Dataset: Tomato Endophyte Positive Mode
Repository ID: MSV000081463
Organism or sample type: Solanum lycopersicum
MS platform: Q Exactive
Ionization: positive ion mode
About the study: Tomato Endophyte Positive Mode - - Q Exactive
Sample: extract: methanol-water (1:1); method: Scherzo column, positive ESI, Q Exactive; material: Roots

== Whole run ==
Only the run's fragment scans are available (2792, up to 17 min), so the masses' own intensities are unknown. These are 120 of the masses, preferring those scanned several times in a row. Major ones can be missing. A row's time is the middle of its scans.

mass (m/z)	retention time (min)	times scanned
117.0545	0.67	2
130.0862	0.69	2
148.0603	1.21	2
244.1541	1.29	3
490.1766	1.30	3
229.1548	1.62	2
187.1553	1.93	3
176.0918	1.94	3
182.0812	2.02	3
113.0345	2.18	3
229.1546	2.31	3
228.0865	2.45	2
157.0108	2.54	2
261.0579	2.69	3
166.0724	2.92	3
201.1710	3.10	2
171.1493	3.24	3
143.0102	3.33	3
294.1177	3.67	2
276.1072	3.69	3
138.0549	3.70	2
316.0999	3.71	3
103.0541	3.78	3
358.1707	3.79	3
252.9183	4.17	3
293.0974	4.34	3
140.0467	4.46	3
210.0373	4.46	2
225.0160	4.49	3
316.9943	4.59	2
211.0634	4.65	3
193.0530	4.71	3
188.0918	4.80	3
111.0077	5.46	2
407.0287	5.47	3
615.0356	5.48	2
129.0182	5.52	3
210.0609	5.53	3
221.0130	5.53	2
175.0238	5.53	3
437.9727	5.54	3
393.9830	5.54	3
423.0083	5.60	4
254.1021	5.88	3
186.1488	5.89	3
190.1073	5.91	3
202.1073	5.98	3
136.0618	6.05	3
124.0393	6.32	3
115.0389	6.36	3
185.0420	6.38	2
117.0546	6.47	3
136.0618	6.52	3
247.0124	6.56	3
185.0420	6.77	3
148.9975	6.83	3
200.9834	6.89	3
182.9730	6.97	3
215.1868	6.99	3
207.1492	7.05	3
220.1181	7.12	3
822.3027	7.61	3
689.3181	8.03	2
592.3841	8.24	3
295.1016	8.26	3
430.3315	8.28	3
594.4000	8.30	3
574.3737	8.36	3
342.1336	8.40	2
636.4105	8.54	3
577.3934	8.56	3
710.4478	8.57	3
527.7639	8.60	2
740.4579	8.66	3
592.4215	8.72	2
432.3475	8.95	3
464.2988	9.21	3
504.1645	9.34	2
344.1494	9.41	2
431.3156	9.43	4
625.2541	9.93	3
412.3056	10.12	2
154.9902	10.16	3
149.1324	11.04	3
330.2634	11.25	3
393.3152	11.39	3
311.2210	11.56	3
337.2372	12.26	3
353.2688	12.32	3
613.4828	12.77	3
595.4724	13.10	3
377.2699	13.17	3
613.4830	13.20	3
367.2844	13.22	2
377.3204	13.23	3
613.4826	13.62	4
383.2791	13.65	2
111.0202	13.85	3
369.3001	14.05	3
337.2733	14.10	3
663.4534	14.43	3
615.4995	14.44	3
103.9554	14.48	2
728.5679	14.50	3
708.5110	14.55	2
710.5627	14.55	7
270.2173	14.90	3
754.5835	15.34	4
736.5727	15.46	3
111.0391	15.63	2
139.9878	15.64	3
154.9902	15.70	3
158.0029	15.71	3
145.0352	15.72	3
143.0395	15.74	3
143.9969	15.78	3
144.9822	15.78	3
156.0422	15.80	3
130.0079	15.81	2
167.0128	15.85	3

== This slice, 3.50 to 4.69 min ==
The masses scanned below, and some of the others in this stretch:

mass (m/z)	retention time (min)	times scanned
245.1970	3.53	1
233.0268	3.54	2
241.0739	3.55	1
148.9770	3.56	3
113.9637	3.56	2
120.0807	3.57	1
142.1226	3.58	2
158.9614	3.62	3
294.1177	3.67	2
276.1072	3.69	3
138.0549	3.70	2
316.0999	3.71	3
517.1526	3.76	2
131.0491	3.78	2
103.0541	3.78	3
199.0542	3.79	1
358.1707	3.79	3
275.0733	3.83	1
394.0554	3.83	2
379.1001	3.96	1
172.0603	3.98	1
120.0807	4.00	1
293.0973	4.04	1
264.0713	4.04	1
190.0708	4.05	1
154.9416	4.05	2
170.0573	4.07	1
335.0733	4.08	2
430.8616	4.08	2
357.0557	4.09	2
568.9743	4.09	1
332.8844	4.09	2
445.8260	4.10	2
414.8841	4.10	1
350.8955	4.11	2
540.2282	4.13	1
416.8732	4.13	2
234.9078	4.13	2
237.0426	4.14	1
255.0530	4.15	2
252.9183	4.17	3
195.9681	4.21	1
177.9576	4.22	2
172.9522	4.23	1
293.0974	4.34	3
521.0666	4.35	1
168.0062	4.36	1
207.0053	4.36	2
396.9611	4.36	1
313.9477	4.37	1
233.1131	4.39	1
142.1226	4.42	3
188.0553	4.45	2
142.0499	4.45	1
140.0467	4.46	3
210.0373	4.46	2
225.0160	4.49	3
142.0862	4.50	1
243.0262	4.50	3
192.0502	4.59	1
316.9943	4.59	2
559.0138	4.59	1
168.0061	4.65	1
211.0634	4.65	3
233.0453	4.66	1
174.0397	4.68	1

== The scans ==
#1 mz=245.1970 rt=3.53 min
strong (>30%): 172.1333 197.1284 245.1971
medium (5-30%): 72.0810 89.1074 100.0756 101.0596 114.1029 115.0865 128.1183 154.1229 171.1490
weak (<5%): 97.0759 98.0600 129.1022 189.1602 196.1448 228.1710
Ion formula probably C11H25N4O2+. (p = 0.76).
Assigned peaks: 72.0810 C4H10N+; 89.1074 C4H13N2+; 97.0759 C5H9N2+; 98.0600 C5H8NO+; 100.0756 C5H10NO+; 101.0596 C5H9O2+; 114.1029 C5H12N3+; 115.0865 C5H11N2O+; 128.1183 C6H14N3+; 154.1229 C9H16NO+ (C2H9N3O lost); 171.1490 C9H19N2O+ (C2H6N2O lost); 172.1333 C9H18NO2+ (C2H7N3 lost); 189.1602 C9H21N2O2+ (C2H4N2 lost); 196.1448 C10H18N3O+; 228.1710 C11H22N3O2+ (NH3 lost); 245.1971 precursor

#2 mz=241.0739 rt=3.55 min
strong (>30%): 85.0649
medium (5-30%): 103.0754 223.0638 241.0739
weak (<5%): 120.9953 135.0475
C8H17O6S+; most likely C8H16O6S as [M+H]+. No structure assigned. (p = 0.96).
Assigned peaks: 85.0649 C5H9O+; 103.0754 C5H11O2+; 223.0638 C8H15O5S+ (H2O lost); 241.0739 precursor

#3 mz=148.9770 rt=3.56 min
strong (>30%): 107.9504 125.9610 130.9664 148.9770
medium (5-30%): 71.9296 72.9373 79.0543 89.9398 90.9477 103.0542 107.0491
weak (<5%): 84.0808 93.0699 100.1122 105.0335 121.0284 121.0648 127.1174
Likely iron adduct ion: FeC2H7NO3+. (p = 0.97)

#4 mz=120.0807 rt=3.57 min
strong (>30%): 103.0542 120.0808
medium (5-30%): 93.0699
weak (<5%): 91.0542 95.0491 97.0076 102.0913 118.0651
Composition C8H10N+; not identified further. (p = 1.00).
Assigned peaks: 91.0542 C7H7+ (CH3N lost); 93.0699 C7H9+ (HCN lost); 103.0542 C8H7+ (NH3 lost); 120.0808 precursor

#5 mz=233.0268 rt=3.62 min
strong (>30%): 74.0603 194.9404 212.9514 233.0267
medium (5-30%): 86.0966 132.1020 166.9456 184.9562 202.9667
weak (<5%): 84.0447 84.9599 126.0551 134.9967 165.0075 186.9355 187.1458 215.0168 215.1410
Likely inorganic or metal-containing ion. (p = 0.80)

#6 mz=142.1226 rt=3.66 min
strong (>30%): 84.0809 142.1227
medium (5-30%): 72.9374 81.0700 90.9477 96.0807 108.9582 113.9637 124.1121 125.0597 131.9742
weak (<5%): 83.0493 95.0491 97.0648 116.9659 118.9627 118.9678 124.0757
C8H16NO+; most likely C8H15NO as [M+H]+. No structure assigned. (p = 0.72).
Assigned peaks: 81.0700 C6H9+ (C2H7NO lost); 84.0809 C5H10N+ (C3H6O lost); 96.0807 C6H10N+ (C2H6O lost); 124.1121 C8H14N+ (H2O lost); 142.1227 precursor
Possible structures for C8H15NO [M+H]+ (probability): Hygrine, CC(=O)CC1CCCN1C: 25%; Pelletierine, CC(=O)CC1CCCCN1: 10%; other: 65%

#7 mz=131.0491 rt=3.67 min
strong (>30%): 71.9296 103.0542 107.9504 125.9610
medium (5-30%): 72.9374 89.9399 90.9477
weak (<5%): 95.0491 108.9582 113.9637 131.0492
Tentatively Cinnamic acid, O=C(O)C=Cc1ccccc1 (C9H8O2, [M+H-H2O]+). Some main peaks are unassigned, so the spectrum may be mixed.

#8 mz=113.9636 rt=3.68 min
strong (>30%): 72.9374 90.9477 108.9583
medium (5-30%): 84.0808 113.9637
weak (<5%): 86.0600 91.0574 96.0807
Likely iron adduct ion: FeC2H4NO+. (p = 0.97)

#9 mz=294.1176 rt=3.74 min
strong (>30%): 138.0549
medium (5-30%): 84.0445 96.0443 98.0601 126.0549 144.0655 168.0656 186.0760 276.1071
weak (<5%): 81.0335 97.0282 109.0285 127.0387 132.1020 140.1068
Neutral formula C11H19NO8 ([M+H]+); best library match N-Acetylmuramic Acid, SMILES CC(O)=NC1C(O)OC(CO)C(O)C1OC(C)C(=O)O. Class: Organic oxygen compounds / Organooxygen compounds.
Assigned peaks: 81.0335 C5H5O+; 84.0445 C4H6NO+; 96.0443 C5H6NO+; 97.0282 C5H5O2+; 98.0601 C5H8NO+; 109.0285 C6H5O2+; 126.0549 C6H8NO2+; 127.0387 C6H7O3+; 138.0549 C7H8NO2+; 144.0655 C6H10NO3+; 168.0656 C8H10NO3+; 186.0760 C8H12NO4+; 276.1071 C11H18NO7+ (H2O lost)

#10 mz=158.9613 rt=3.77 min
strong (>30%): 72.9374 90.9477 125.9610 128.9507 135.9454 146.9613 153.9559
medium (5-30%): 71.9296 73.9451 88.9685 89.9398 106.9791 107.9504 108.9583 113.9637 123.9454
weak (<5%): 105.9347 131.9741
Likely salt cluster ion. (p = 0.80)

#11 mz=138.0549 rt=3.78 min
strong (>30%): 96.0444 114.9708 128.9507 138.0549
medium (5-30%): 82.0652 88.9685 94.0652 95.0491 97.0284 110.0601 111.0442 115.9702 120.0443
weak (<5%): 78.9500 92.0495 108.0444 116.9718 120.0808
Composition C7H8NO2+; not identified further. May be an in-source fragment. (p = 0.99).
Assigned peaks: 82.0652 C5H8N+ (C2O2 lost); 94.0652 C6H8N+ (CO2 lost); 95.0491 C6H7O+ (HNCO lost); 96.0444 C5H6NO+ (C2H2O lost); 97.0284 C5H5O2+ (C2H3N lost); 108.0444 C6H6NO+ (CH2O lost); 110.0601 C6H8NO+ (CO lost); 111.0442 C6H7O2+ (HCN lost); 120.0443 C7H6NO+ (H2O lost); 138.0549 precursor

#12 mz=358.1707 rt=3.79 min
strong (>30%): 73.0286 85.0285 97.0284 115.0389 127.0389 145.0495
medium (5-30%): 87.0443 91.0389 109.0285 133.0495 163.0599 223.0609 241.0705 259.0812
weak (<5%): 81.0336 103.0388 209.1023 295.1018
C13H28NO10+; most likely C13H24O10 as [M+NH4]+. No structure assigned. (p = 1.00). Likely class: Organooxygen compounds.
Assigned peaks: 73.0286 C3H5O2+; 85.0285 C4H5O2+; 87.0443 C4H7O2+; 91.0389 C3H7O3+; 97.0284 C5H5O2+; 109.0285 C6H5O2+; 115.0389 C5H7O3+; 127.0389 C6H7O3+; 133.0495 C5H9O4+; 145.0495 C6H9O4+; 163.0599 C6H11O5+; 209.1023 C8H17O6+; 241.0705 C11H13O6+; 259.0812 C11H15O7+; 295.1018 C11H19O9+
Possible structures for C13H24O10 [M+NH4]+ (probability): Gaultherioside, CCOC1OC(COC2OCC(O)C(O)C2O)C(O)C(O)C1O: 56%; CCOC1OCC(O)C(O)C1OC1OC(CO)C(O)C(O)C1O: 4%; other: 40%

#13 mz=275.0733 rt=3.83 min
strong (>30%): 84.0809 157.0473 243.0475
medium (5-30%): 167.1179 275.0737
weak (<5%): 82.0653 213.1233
Mass differences fit CH4O to 243.0475. Small ions: 84.0809 C5H10N+. Possible markers: 84.0809 (lysine or pipecolate immonium). Formula: undetermined. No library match.

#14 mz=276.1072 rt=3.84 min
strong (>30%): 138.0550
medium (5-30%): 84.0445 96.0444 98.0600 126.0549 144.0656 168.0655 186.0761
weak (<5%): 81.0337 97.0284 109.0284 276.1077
Comes out with scan 9, and together they fit one molecule, C11H19NO8, as [M+H]+ there and [M+H-H2O]+ here. The ion is then C11H18NO7+.
Assigned peaks: 84.0445 C4H6NO+; 96.0444 C5H6NO+; 98.0600 C5H8NO+; 109.0284 C6H5O2+; 126.0549 C6H8NO2+; 138.0550 C7H8NO2+; 144.0656 C6H10NO3+; 168.0655 C8H10NO3+; 186.0761 C8H12NO4+ (C3H6O3 lost); 276.1077 precursor

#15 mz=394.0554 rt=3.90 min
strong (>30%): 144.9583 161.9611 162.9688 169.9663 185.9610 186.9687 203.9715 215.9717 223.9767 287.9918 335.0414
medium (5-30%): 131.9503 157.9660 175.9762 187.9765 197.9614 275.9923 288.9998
Likely inorganic or metal-containing ion. (p = 0.80)

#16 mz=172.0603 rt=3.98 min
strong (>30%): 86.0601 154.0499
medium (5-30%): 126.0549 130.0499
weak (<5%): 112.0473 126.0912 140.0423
Composition C7H10NO4+; not identified further. (p = 0.99).
Assigned peaks: 86.0601 C4H8NO+ (C3H2O3 lost); 126.0549 C6H8NO2+ (CH2O2 lost); 130.0499 C5H8NO3+ (C2H2O lost); 154.0499 C7H8NO3+ (H2O lost)
Possible structures for C7H9NO4 [M+H]+ (probability): 3-oxo-3-(2-oxopyrrolidin-1-yl)propanoic acid, O=C(O)CC(=O)N1CCCC1=O: 18%; other: 82%

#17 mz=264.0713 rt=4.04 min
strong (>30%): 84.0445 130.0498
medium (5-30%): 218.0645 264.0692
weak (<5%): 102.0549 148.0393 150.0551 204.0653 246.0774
C9H14NO8+; most likely C9H13NO8 as [M+H]+. No structure assigned. (p = 1.00). Likely class: Carboxylic acids and derivatives.
Assigned peaks: 84.0445 C4H6NO+; 102.0549 C4H8NO2+; 130.0498 C5H8NO3+; 264.0692 precursor

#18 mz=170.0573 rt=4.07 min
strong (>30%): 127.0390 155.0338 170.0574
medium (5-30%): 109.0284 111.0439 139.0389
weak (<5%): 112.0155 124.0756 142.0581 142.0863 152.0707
Ion formula probably C6H13KNO2+. This ion alone may not settle the call. (p = 0.67)

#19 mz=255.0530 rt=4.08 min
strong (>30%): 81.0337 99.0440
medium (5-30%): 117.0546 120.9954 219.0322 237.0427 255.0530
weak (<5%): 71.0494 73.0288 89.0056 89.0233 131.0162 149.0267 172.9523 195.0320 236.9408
Ion formula probably C8H15O7S+. (p = 0.83).
Assigned peaks: 71.0494 C4H7O+; 81.0337 C5H5O+; 99.0440 C5H7O2+; 117.0546 C5H9O3+; 120.9954 C3H5O3S+; 131.0162 C5H7O2S+; 219.0322 C8H11O5S+ (2 H2O lost); 237.0427 C8H13O6S+ (H2O lost); 255.0530 precursor

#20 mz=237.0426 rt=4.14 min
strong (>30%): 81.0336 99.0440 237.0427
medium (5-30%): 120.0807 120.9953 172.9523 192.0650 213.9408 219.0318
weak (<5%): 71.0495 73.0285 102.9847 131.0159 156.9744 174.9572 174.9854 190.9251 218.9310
Mass differences fit H2O to 219.0318. Tentative formulas, best first: C8H11ClFN2O3+, score 0.50; C8H13O6S+, score 0.44. The first would be C8H10ClFN2O3 as [M+H]+. If C8H11ClFN2O3+: peaks explained: 120.0807 C8H10N+, 99.0440 C5H7O2+, 81.0336 C5H5O+, 73.0285 C3H5O2+, 71.0495 C4H7O+. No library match.

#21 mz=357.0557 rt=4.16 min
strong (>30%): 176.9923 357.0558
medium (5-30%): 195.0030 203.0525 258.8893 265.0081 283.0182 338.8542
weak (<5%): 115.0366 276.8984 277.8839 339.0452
C9H19NaO11P+; most likely C9H19O11P as [M+Na]+. No structure assigned. (p = 0.99).
Assigned peaks: 115.0366 C3H8NaO3+; 176.9923 C3H7NaO5P+; 195.0030 C3H9NaO6P+; 203.0525 C6H12NaO6+; 265.0081 C6H11NaO8P+ (C3H8O3 lost); 283.0182 C6H13NaO9P+ (C3H6O2 lost); 357.0558 precursor
Possible structures for C9H19O11P [M+Na]+ (probability): Glycerylphosphoinositol, O=P(O)(OCC(O)CO)OC1C(O)C(O)C(O)C(O)C1O: 40%; O=P(O)(OC(CO)CO)OC1C(O)C(O)C(O)C(O)C1O (in silico): 5%; O=P(O)(OCC(O)CO)OC1OC(CO)C(O)C(O)C1O: 4%; other: 51%

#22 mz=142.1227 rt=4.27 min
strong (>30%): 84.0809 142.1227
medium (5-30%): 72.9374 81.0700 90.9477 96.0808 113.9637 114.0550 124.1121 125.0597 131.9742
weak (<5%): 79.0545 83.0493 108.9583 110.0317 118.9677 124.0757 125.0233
C8H16NO+; most likely C8H15NO as [M+H]+. No structure assigned. (p = 0.72).
Assigned peaks: 81.0700 C6H9+ (C2H7NO lost); 84.0809 C5H10N+ (C3H6O lost); 96.0808 C6H10N+ (C2H6O lost); 124.1121 C8H14N+ (H2O lost); 142.1227 precursor
Possible structures for C8H15NO [M+H]+ (probability): Hygrine, CC(=O)CC1CCCN1C: 25%; Pelletierine, CC(=O)CC1CCCCN1: 10%; other: 65%

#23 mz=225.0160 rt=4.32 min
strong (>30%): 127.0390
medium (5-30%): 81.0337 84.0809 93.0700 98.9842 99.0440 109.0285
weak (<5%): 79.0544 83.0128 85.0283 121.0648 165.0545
Mass differences fit H3PO4 to 127.0390. Small ions: 127.0390 C6H7O3+, 99.0440 C5H7O2+, 81.0337 C5H5O+. Formula: undetermined. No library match.

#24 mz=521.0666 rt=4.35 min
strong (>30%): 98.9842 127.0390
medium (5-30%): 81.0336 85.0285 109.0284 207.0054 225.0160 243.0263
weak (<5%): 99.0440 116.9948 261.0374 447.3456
Composition C12H27O18P2+; not identified further. (p = 0.99). Likely class: Organooxygen compounds.
Assigned peaks: 81.0336 C5H5O+; 85.0285 C4H5O2+; 98.9842 H4O4P+; 109.0284 C6H5O2+; 127.0390 C6H7O3+; 207.0054 C6H8O6P+; 225.0160 C6H10O7P+; 243.0263 C6H12O8P+; 261.0374 C6H14O9P+

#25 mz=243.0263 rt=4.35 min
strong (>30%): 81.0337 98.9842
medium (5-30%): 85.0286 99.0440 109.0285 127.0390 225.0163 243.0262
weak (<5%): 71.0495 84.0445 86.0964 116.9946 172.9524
Level 3: related to the [M+H-H2O]+ ion of 6-phosphogluconic acid, O=C(O)C(O)C(O)C(O)C(O)COP(=O)(O)O, with -O (-15.9949 Da). That gives C6H12O8P+. Treat the relationship as a lead only.
Assigned peaks: 71.0495 C4H7O+; 81.0337 C5H5O+; 85.0286 C4H5O2+; 98.9842 H4O4P+; 99.0440 C5H7O2+; 109.0285 C6H5O2+; 243.0262 precursor

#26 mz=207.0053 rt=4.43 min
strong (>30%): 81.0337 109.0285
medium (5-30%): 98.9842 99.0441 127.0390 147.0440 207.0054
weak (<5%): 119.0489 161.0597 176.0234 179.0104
Composition C6H8O6P+; not identified further. (p = 1.00).
Assigned peaks: 81.0337 C5H5O+; 98.9842 H4O4P+; 99.0441 C5H7O2+; 109.0285 C6H5O2+ (H3PO4 lost); 127.0390 C6H7O3+ (HPO3 lost); 207.0054 precursor

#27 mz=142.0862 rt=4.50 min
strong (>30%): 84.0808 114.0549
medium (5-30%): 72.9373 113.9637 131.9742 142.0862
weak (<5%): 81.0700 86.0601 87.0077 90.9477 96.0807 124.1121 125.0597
Composition C7H12NO2+; not identified further. (p = 0.97).
Assigned peaks: 84.0808 C5H10N+ (C2H2O2 lost); 114.0549 C5H8NO2+ (C2H4 lost); 142.0862 precursor

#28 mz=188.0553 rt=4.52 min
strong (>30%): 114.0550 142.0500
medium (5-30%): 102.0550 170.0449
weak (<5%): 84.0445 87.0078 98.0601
Composition C7H10NO5+; not identified further. (p = 0.99). Likely class: Carboxylic acids and derivatives.
Assigned peaks: 102.0550 C4H8NO2+ (C3H2O3 lost); 114.0550 C5H8NO2+ (C2H2O3 lost); 142.0500 C6H8NO3+ (CH2O2 lost); 170.0449 C7H8NO4+ (H2O lost)
Possible structures for C7H9NO5 [M+H]+ (probability): Macpca, O=C(O)CC(=O)NC1(C(=O)O)CC1: 22%; other: 78%

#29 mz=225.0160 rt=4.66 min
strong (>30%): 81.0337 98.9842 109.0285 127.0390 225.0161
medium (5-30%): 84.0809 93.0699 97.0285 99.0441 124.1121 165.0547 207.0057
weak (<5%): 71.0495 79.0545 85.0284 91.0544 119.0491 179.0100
Composition C6H10O7P+; not identified further. (p = 0.96).
Assigned peaks: 81.0337 C5H5O+; 85.0284 C4H5O2+; 97.0285 C5H5O2+; 98.9842 H4O4P+; 99.0441 C5H7O2+; 109.0285 C6H5O2+; 127.0390 C6H7O3+ (H3PO4 lost); 179.0100 C5H8O5P+ (CH2O2 lost); 207.0057 C6H8O6P+ (H2O lost); 225.0161 precursor
Possible structures (probability): O=P1(O)OCC2OC(O)C(O)C(O)C2O1 as [M+H-H2O]+: 6%; O=C1C=CC(C(O)COP(=O)(O)O)O1 as [M+H]+: 4%; O=C1COP(=O)(O)OCC(O)C(O)C1O as [M+H-H2O]+: 4%; other: 86%

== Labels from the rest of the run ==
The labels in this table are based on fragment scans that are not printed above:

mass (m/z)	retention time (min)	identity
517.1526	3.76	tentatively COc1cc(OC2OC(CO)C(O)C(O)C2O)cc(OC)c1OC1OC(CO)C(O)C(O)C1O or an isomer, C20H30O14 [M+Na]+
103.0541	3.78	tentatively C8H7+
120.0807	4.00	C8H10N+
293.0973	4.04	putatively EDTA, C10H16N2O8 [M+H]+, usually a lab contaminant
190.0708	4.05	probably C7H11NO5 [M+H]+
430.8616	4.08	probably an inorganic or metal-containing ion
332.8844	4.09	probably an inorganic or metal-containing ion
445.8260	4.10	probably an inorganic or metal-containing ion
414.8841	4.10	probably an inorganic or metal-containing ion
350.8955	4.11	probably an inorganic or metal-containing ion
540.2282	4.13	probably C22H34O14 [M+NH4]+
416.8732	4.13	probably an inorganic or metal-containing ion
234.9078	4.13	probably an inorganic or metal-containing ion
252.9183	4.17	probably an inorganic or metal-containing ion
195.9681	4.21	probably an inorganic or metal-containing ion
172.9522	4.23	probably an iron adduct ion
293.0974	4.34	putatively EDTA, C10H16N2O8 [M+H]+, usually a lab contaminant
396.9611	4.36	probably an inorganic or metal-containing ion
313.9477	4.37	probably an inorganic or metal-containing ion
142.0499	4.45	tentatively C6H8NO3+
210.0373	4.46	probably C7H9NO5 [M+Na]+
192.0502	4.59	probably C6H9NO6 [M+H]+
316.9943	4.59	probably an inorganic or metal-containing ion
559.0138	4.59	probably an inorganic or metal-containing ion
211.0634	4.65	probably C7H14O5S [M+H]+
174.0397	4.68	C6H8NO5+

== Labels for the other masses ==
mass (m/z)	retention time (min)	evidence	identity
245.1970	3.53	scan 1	tentatively C11H25N4O2+
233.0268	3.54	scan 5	probably an inorganic or metal-containing ion
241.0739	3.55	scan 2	probably C8H16O6S [M+H]+
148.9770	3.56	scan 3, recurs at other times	probably an iron adduct ion (perhaps background, or a peak's tail)
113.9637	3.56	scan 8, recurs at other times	probably an iron adduct ion (perhaps background, or a peak's tail)
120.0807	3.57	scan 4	C8H10N+
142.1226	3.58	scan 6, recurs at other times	probably C8H15NO [M+H]+ (perhaps background, or a peak's tail)
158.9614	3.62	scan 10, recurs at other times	probably a salt cluster ion (perhaps background, or a peak's tail)
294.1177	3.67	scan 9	putatively N-Acetylmuramic Acid, C11H19NO8 [M+H]+
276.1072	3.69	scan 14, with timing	probably [M+H-H2O]+ of the molecule that gives 294.1177 (putatively N-Acetylmuramic Acid)
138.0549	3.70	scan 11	C7H8NO2+
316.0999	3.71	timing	probably [M+Na]+ of the molecule that gives 294.1177 (putatively N-Acetylmuramic Acid)
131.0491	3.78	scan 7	tentatively Cinnamic acid, C9H8O2 [M+H-H2O]+ (the spectrum may be mixed)
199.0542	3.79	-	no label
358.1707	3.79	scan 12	probably C13H24O10 [M+NH4]+
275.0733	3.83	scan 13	no label
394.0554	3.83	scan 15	probably an inorganic or metal-containing ion
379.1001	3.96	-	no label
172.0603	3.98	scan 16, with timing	probably [M+H-H2O]+ of the molecule that gives 190.0708 (C7H11NO5)
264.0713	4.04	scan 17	probably C9H13NO8 [M+H]+
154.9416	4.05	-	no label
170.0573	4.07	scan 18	tentatively C6H13KNO2+
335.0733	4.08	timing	probably [M+H]+ of the molecule that gives 357.0557 (C9H19O11P)
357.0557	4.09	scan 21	probably C9H19O11P [M+Na]+
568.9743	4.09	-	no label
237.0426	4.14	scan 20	no label
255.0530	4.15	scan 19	tentatively C8H15O7S+
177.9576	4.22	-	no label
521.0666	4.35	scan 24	C12H27O18P2+
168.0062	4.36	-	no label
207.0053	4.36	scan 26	C6H8O6P+
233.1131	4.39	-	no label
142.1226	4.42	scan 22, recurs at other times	probably C8H15NO [M+H]+ (perhaps background, or a peak's tail)
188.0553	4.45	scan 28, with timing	probably [M+H]+ of the molecule that gives 210.0373 (C7H9NO5)
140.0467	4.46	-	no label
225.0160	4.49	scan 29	C6H10O7P+
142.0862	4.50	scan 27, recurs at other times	C7H12NO2+ (perhaps background, or a peak's tail)
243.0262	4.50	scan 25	C6H12O8P+
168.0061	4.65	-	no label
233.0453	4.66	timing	probably [M+Na]+ of the molecule that gives 211.0634 (C7H14O5S)

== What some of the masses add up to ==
- At 3.67 min, 3 masses probably come from one molecule, putatively N-Acetylmuramic Acid (C11H19NO8): 294.1177 [M+H]+, 316.0999 [M+Na]+ and 276.1072 [M+H-H2O]+.
- At 4.05 min, 2 masses probably come from one molecule, C7H11NO5: 190.0708 [M+H]+ and 172.0603 [M+H-H2O]+.
- At 4.09 min, 2 masses probably come from one molecule, C9H19O11P: 357.0557 [M+Na]+ and 335.0733 [M+H]+.
- At 4.46 min, 2 masses probably come from one molecule, C7H9NO5: 210.0373 [M+Na]+ and 188.0553 [M+H]+.
- At 4.65 min, 2 masses probably come from one molecule, C7H14O5S: 211.0634 [M+H]+ and 233.0453 [M+Na]+.